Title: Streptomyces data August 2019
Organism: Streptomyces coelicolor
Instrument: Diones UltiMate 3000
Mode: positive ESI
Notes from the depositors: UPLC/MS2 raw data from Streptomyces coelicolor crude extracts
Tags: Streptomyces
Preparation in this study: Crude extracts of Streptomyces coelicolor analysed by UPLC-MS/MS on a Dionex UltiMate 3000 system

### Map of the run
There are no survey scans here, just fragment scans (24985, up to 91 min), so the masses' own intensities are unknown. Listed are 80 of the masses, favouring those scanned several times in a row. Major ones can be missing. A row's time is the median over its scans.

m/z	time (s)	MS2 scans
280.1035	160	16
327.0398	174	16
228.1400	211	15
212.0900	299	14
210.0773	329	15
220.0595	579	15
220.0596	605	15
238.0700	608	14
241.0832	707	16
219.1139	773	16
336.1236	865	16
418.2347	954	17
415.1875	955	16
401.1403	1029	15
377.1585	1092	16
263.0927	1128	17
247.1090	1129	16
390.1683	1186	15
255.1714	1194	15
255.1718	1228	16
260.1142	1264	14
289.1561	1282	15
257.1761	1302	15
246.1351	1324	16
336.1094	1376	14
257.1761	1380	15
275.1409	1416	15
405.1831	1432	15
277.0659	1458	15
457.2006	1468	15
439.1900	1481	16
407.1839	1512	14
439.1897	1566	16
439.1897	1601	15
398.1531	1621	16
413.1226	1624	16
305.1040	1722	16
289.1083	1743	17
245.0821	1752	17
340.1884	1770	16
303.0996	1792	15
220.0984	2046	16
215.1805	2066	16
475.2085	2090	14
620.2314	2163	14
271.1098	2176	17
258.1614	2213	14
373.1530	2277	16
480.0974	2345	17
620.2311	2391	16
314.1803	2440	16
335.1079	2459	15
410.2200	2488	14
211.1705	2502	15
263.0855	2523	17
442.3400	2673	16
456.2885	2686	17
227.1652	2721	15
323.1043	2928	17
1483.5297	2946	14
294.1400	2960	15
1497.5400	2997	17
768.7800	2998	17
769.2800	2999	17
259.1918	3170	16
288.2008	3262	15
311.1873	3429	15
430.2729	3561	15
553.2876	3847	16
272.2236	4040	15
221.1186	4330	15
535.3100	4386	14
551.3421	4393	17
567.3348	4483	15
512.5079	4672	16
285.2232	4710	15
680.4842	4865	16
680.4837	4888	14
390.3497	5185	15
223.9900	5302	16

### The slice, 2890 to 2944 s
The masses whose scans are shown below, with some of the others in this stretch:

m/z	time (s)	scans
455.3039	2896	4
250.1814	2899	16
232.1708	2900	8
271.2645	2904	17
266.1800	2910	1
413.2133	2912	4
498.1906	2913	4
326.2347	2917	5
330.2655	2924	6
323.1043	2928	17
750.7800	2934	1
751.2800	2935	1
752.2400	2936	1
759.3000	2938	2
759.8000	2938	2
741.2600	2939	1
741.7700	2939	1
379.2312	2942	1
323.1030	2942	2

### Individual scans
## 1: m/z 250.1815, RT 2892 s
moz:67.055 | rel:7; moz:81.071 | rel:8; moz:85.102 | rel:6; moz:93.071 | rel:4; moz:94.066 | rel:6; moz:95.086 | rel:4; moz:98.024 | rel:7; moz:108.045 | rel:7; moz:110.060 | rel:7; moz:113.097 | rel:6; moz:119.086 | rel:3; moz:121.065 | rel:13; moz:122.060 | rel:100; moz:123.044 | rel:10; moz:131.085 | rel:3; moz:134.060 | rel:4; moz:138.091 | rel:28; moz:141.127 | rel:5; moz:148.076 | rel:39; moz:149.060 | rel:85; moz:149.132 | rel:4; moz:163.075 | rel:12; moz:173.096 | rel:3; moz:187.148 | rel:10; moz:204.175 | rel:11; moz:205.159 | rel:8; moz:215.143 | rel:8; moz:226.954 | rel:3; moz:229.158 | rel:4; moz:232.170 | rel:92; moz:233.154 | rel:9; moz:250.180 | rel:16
Likely formula C15H23NO2 ([M+H]+, ion C15H24NO2+). Estimated probability 0.90.
Assigned peaks:
  m/z 250.180 C15H24NO2+ precursor
  m/z 233.154 C15H21O2+
  m/z 232.170 C15H22NO+
  m/z 215.143 C15H19O+
  m/z 205.159 C14H21O+
  m/z 204.175 C14H22N+
  m/z 187.148 C14H19+
  m/z 163.075 C10H11O2+
  m/z 149.060 C9H9O2+
  m/z 148.076 C9H10NO+
  m/z 141.127 C9H17O+
  m/z 138.091 C8H12NO+
  m/z 134.060 C8H8NO+
  m/z 123.044 C7H7O2+
  m/z 122.060 C7H8NO+
  m/z 121.065 C8H9O+
  m/z 113.097 C7H13O+
  m/z 110.060 C6H8NO+
  m/z 108.045 C6H6NO+
  m/z 98.024 C4H4NO2+
  m/z 95.086 C7H11+
  m/z 94.066 C6H8N+
  m/z 93.071 C7H9+
  m/z 85.102 C6H13+
  m/z 81.071 C6H9+
  m/z 67.055 C5H7+

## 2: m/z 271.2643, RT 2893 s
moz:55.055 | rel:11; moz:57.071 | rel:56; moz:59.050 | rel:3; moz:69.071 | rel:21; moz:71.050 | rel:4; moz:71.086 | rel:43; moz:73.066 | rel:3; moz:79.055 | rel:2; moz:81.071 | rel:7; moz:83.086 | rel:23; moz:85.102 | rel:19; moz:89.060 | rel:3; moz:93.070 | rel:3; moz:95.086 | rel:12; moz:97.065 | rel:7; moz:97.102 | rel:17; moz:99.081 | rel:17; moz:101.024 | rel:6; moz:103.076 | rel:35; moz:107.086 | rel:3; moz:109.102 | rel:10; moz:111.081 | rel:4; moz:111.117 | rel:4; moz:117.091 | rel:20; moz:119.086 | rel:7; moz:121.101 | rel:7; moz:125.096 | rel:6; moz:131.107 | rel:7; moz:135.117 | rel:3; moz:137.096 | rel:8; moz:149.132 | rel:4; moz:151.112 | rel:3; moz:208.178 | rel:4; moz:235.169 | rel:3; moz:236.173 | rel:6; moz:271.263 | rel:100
Likely formula C17H34O2 ([M+H]+, ion C17H35O2+). Estimated probability 0.97. Class: Fatty Acyls.
Possible structures for C17H34O2 [M+H]+ (probability):
  37% Methyl hexadecanoate, CCCCCCCCCCCCCCCC(=O)OC
  63% not listed
Assigned peaks:
  m/z 271.263 C17H35O2+ precursor
  m/z 149.132 C11H17+
  m/z 135.117 C10H15+
  m/z 131.107 C7H15O2+
  m/z 125.096 C8H13O+
  m/z 121.101 C9H13+
  m/z 117.091 C6H13O2+
  m/z 111.117 C8H15+
  m/z 111.081 C7H11O+
  m/z 109.102 C8H13+
  m/z 107.086 C8H11+
  m/z 103.076 C5H11O2+
  m/z 99.081 C6H11O+
  m/z 97.102 C7H13+
  m/z 97.065 C6H9O+
  m/z 95.086 C7H11+
  m/z 93.070 C7H9+
  m/z 85.102 C6H13+
  m/z 83.086 C6H11+
  m/z 81.071 C6H9+
  m/z 79.055 C6H7+
  m/z 73.066 C4H9O+
  m/z 71.086 C5H11+
  m/z 71.050 C4H7O+
  m/z 69.071 C5H9+
  m/z 59.050 C3H7O+
  m/z 57.071 C4H9+
  m/z 55.055 C4H7+

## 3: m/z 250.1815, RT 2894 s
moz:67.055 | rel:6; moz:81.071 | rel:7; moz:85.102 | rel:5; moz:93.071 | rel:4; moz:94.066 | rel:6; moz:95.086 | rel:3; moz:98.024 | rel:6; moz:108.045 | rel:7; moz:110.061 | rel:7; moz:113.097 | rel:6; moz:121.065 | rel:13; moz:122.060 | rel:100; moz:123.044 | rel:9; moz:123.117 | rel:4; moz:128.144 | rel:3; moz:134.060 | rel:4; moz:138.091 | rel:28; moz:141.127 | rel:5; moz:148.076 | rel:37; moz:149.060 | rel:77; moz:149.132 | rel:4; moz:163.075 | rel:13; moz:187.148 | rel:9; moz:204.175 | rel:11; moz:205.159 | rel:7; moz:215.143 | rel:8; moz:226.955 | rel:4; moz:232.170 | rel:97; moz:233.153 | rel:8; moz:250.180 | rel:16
Likely formula C15H23NO2 ([M+H]+, ion C15H24NO2+). Estimated probability 0.90.
Assigned peaks:
  m/z 250.180 C15H24NO2+ precursor
  m/z 233.153 C15H21O2+
  m/z 232.170 C15H22NO+
  m/z 215.143 C15H19O+
  m/z 205.159 C14H21O+
  m/z 204.175 C14H22N+
  m/z 187.148 C14H19+
  m/z 163.075 C10H11O2+
  m/z 149.132 C11H17+
  m/z 149.060 C9H9O2+
  m/z 148.076 C9H10NO+
  m/z 141.127 C9H17O+
  m/z 138.091 C8H12NO+
  m/z 123.044 C7H7O2+
  m/z 122.060 C7H8NO+
  m/z 121.065 C8H9O+
  m/z 113.097 C7H13O+
  m/z 110.061 C6H8NO+
  m/z 108.045 C6H6NO+
  m/z 98.024 C4H4NO2+
  m/z 94.066 C6H8N+
  m/z 93.071 C7H9+
  m/z 85.102 C6H13+
  m/z 81.071 C6H9+
  m/z 67.055 C5H7+

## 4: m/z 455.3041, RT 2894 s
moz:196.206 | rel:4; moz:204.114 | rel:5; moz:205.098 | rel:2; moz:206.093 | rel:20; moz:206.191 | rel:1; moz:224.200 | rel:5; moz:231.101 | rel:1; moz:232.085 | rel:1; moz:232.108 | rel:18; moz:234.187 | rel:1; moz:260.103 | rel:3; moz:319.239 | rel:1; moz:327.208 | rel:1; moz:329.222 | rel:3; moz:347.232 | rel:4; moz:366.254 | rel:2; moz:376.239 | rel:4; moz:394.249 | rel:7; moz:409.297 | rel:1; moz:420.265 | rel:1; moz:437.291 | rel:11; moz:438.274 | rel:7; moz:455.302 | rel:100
The ion is C26H39N4O3+. Estimated probability 0.90.
Assigned peaks:
  m/z 455.302 C26H39N4O3+ precursor
  m/z 438.274 C26H36N3O3+
  m/z 437.291 C26H37N4O2+
  m/z 420.265 C26H34N3O2+
  m/z 394.249 C24H32N3O2+
  m/z 376.239 C24H30N3O+
  m/z 366.254 C23H32N3O+
  m/z 347.232 C20H31N2O3+
  m/z 329.222 C20H29N2O2+
  m/z 319.239 C19H31N2O2+
  m/z 260.103 C13H14N3O3+
  m/z 232.108 C12H14N3O2+
  m/z 206.191 C14H24N+
  m/z 206.093 C10H12N3O2+
  m/z 205.098 C11H13N2O2+
  m/z 204.114 C11H14N3O+
  m/z 196.206 C13H26N+

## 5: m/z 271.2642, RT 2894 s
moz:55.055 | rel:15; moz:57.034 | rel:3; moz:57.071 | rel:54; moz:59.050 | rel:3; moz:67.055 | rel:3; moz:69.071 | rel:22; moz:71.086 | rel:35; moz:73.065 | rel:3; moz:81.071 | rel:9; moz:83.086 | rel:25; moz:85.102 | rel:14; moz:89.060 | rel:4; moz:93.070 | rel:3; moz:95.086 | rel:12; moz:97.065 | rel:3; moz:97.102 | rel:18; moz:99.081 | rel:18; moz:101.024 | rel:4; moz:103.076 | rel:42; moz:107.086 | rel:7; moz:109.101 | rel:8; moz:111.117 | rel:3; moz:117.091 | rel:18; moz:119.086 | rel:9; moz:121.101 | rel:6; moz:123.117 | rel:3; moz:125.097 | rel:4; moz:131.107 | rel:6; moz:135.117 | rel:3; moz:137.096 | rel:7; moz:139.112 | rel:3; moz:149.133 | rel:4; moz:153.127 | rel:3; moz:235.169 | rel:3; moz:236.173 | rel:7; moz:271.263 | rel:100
Likely formula C17H34O2 ([M+H]+, ion C17H35O2+). Estimated probability 0.97.
Possible structures for C17H34O2 [M+H]+ (probability):
  38% Methyl hexadecanoate, CCCCCCCCCCCCCCCC(=O)OC
  62% not listed
Assigned peaks:
  m/z 271.263 C17H35O2+ precursor
  m/z 149.133 C11H17+
  m/z 139.112 C9H15O+
  m/z 135.117 C10H15+
  m/z 131.107 C7H15O2+
  m/z 125.097 C8H13O+
  m/z 123.117 C9H15+
  m/z 121.101 C9H13+
  m/z 117.091 C6H13O2+
  m/z 111.117 C8H15+
  m/z 109.101 C8H13+
  m/z 107.086 C8H11+
  m/z 103.076 C5H11O2+
  m/z 99.081 C6H11O+
  m/z 97.102 C7H13+
  m/z 97.065 C6H9O+
  m/z 95.086 C7H11+
  m/z 93.070 C7H9+
  m/z 85.102 C6H13+
  m/z 83.086 C6H11+
  m/z 81.071 C6H9+
  m/z 73.065 C4H9O+
  m/z 71.086 C5H11+
  m/z 69.071 C5H9+
  m/z 67.055 C5H7+
  m/z 59.050 C3H7O+
  m/z 57.071 C4H9+
  m/z 57.034 C3H5O+
  m/z 55.055 C4H7+

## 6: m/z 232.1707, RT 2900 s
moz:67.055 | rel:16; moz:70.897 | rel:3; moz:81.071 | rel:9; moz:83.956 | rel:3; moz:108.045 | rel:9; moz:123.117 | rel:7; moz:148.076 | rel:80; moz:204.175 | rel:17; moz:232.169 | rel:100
The ion is C15H22NO+. Estimated probability 1.00.
Assigned peaks:
  m/z 232.169 C15H22NO+ precursor
  m/z 204.175 C14H22N+
  m/z 148.076 C9H10NO+
  m/z 123.117 C9H15+
  m/z 108.045 C6H6NO+
  m/z 81.071 C6H9+
  m/z 67.055 C5H7+

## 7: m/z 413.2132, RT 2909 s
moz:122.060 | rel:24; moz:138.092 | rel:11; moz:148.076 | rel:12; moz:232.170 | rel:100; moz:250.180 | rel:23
Low-mass fragments fit 138.092 C8H12NO+, 122.060 C7H8NO+. Ranked ion formulas (unconfirmed): C20H33N2O5S+, score 0.35.

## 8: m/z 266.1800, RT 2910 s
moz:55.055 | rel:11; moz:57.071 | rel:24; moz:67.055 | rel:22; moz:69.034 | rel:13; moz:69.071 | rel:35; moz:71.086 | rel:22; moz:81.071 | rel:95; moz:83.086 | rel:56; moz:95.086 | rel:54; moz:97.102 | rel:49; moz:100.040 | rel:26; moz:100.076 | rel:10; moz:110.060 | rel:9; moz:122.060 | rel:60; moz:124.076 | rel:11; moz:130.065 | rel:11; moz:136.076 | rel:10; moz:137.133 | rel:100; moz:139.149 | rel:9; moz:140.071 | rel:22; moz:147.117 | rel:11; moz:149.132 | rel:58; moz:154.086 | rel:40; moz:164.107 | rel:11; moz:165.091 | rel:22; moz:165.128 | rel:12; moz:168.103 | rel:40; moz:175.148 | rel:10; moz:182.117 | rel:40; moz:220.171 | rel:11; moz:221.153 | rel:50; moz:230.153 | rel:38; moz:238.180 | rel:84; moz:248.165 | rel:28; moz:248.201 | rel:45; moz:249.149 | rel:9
Ion formula probably C12H28NO3S+. Estimated probability 0.58.
Assigned peaks:
  m/z 165.128 C11H17O+
  m/z 149.132 C11H17+
  m/z 147.117 C11H15+
  m/z 139.149 C10H19+
  m/z 137.133 C10H17+
  m/z 124.076 C7H10NO+
  m/z 110.060 C6H8NO+
  m/z 100.076 C5H10NO+
  m/z 100.040 C4H6NO2+
  m/z 97.102 C7H13+
  m/z 95.086 C7H11+
  m/z 83.086 C6H11+
  m/z 81.071 C6H9+
  m/z 71.086 C5H11+
  m/z 69.071 C5H9+
  m/z 69.034 C4H5O+
  m/z 67.055 C5H7+
  m/z 57.071 C4H9+
  m/z 55.055 C4H7+

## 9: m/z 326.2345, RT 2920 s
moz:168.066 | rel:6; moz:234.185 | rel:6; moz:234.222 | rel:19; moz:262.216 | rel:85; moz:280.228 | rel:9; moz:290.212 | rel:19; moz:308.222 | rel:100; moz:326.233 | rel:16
Likely formula C18H31NO4 ([M+H]+, ion C18H32NO4+). Estimated probability 0.85.
Assigned peaks:
  m/z 326.233 C18H32NO4+ precursor
  m/z 308.222 C18H30NO3+
  m/z 290.212 C18H28NO2+
  m/z 280.228 C17H30NO2+
  m/z 262.216 C17H28NO+
  m/z 234.222 C16H28N+
  m/z 234.185 C15H24NO+
  m/z 168.066 C8H10NO3+

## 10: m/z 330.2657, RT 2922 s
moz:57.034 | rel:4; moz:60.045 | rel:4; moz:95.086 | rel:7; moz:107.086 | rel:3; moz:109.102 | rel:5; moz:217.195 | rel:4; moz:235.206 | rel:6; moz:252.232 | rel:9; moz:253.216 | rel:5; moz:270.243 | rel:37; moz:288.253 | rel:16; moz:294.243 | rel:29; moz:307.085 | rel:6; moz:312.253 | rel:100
Likely formula C18H35NO4 ([M+H]+, ion C18H36NO4+). Estimated probability 0.90.
Assigned peaks:
  m/z 312.253 C18H34NO3+
  m/z 294.243 C18H32NO2+
  m/z 288.253 C16H34NO3+
  m/z 270.243 C16H32NO2+
  m/z 253.216 C16H29O2+
  m/z 252.232 C16H30NO+
  m/z 235.206 C16H27O+
  m/z 217.195 C16H25+
  m/z 109.102 C8H13+
  m/z 95.086 C7H11+
  m/z 57.034 C3H5O+

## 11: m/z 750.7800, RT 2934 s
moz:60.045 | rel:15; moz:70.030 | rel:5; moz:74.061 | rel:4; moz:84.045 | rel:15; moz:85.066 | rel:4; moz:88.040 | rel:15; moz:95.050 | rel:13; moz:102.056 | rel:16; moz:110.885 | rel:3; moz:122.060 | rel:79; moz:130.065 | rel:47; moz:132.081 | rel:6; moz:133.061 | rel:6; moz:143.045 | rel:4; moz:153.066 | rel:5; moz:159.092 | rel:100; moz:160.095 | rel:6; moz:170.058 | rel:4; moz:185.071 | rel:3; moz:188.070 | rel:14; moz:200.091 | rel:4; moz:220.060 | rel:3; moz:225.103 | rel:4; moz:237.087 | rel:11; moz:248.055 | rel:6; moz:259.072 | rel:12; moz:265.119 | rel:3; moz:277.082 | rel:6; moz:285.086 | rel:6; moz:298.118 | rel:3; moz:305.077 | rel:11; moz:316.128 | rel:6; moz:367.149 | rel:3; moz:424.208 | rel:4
Low-mass fragments fit 159.092 C10H11N2+, 132.081 C9H10N+, 130.065 C9H8N+, 102.056 C4H8NO2+, 95.050 C6H7O+, 88.040 C3H6NO2+, 84.045 C4H6NO+, 70.030 C3H4NO+, 60.045 C2H6NO+.

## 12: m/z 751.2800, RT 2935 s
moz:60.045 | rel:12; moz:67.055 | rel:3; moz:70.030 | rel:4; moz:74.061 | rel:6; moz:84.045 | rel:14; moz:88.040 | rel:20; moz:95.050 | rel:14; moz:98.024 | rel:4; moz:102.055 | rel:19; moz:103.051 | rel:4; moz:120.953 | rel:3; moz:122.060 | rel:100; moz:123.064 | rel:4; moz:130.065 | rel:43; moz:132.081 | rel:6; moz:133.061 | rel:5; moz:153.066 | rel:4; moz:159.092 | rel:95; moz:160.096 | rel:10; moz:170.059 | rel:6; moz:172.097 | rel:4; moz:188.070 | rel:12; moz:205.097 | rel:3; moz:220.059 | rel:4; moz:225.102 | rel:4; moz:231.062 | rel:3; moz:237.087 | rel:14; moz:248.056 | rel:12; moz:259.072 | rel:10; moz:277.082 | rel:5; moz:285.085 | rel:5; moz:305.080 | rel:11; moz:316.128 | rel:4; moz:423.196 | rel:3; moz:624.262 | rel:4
Low-mass fragments fit 159.092 C10H11N2+, 132.081 C9H10N+, 130.065 C9H8N+, 102.055 C4H8NO2+, 95.050 C6H7O+, 88.040 C3H6NO2+, 84.045 C4H6NO+, 74.061 C3H8NO+, 60.045 C2H6NO+.

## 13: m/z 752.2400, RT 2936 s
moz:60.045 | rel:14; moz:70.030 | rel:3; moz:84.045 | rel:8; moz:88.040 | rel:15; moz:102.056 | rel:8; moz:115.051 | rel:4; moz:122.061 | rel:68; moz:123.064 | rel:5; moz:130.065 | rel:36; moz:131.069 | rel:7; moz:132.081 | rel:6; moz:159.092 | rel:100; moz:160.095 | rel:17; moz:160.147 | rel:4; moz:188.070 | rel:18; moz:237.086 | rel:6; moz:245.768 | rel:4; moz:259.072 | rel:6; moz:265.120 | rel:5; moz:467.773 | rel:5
Low-mass fragments fit 159.092 C10H11N2+, 132.081 C9H10N+, 130.065 C9H8N+, 122.061 C7H8NO+, 102.056 C4H8NO2+, 88.040 C3H6NO2+, 84.045 C4H6NO+, 60.045 C2H6NO+.

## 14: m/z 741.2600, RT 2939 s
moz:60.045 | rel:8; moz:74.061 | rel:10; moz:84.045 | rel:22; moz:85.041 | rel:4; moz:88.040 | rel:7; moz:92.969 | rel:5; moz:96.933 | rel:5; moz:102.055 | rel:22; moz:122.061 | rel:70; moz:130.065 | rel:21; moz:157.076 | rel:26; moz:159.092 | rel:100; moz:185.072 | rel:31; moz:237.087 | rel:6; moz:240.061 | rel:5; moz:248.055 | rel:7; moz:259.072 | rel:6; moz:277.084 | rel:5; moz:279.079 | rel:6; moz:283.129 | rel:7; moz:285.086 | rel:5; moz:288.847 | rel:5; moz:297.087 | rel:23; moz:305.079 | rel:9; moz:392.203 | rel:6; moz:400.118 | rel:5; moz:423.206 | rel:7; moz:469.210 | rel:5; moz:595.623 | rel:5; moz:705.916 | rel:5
Low-mass fragments fit 159.092 C10H11N2+, 157.076 C10H9N2+, 130.065 C9H8N+, 122.061 C7H8NO+, 102.055 C4H8NO2+, 88.040 C3H6NO2+, 84.045 C4H6NO+, 74.061 C3H8NO+, 60.045 C2H6NO+. Ranked ion formulas (unconfirmed): C29H45N2O20+, score 0.42.

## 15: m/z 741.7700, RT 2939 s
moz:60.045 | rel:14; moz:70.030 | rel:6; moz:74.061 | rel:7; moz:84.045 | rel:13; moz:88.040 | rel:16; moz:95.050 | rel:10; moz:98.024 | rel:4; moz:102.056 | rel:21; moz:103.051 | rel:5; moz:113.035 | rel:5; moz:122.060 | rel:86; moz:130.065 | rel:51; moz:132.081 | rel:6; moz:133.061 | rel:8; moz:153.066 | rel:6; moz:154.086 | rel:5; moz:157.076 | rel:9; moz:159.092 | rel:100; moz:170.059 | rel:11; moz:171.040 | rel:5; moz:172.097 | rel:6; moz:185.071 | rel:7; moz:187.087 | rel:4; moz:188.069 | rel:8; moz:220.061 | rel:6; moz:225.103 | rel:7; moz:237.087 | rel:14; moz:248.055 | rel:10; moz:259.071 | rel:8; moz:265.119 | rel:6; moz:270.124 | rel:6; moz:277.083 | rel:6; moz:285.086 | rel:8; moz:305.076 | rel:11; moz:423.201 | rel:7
Low-mass fragments fit 159.092 C10H11N2+, 157.076 C10H9N2+, 132.081 C9H10N+, 130.065 C9H8N+, 102.056 C4H8NO2+, 95.050 C6H7O+, 88.040 C3H6NO2+, 84.045 C4H6NO+, 74.061 C3H8NO+, 70.030 C3H4NO+, 60.045 C2H6NO+.

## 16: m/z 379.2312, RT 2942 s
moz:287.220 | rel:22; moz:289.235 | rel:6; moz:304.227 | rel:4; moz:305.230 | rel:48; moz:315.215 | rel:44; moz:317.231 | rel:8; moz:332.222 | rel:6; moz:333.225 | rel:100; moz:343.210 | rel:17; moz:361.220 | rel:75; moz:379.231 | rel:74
Ion formula probably C21H32NO5+. What was isolated is the M+1 isotope of that ion.

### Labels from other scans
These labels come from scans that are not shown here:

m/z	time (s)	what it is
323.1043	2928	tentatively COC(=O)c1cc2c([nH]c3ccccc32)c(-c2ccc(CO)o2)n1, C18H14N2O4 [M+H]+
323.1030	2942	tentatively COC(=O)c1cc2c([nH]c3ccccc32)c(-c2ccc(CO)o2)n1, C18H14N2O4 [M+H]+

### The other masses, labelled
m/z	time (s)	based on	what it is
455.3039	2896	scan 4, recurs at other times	C26H39N4O3+ (perhaps background, or a peak's tail)
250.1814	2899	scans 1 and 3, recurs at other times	probably C15H23NO2 [M+H]+ (perhaps background, or a peak's tail)
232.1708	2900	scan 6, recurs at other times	C15H22NO+ (perhaps background, or a peak's tail)
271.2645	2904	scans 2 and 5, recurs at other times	probably C17H34O2 [M+H]+ (perhaps background, or a peak's tail)
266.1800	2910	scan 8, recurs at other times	tentatively C12H28NO3S+ (perhaps background, or a peak's tail)
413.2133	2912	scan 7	not assigned
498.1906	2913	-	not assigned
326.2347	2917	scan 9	probably C18H31NO4 [M+H]+
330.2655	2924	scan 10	probably C18H35NO4 [M+H]+
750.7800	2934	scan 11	not assigned
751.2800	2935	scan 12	not assigned
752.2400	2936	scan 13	not assigned
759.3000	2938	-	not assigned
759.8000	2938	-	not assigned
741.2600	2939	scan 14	not assigned
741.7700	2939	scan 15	not assigned
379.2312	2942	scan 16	perhaps an isotope peak of C21H32NO5+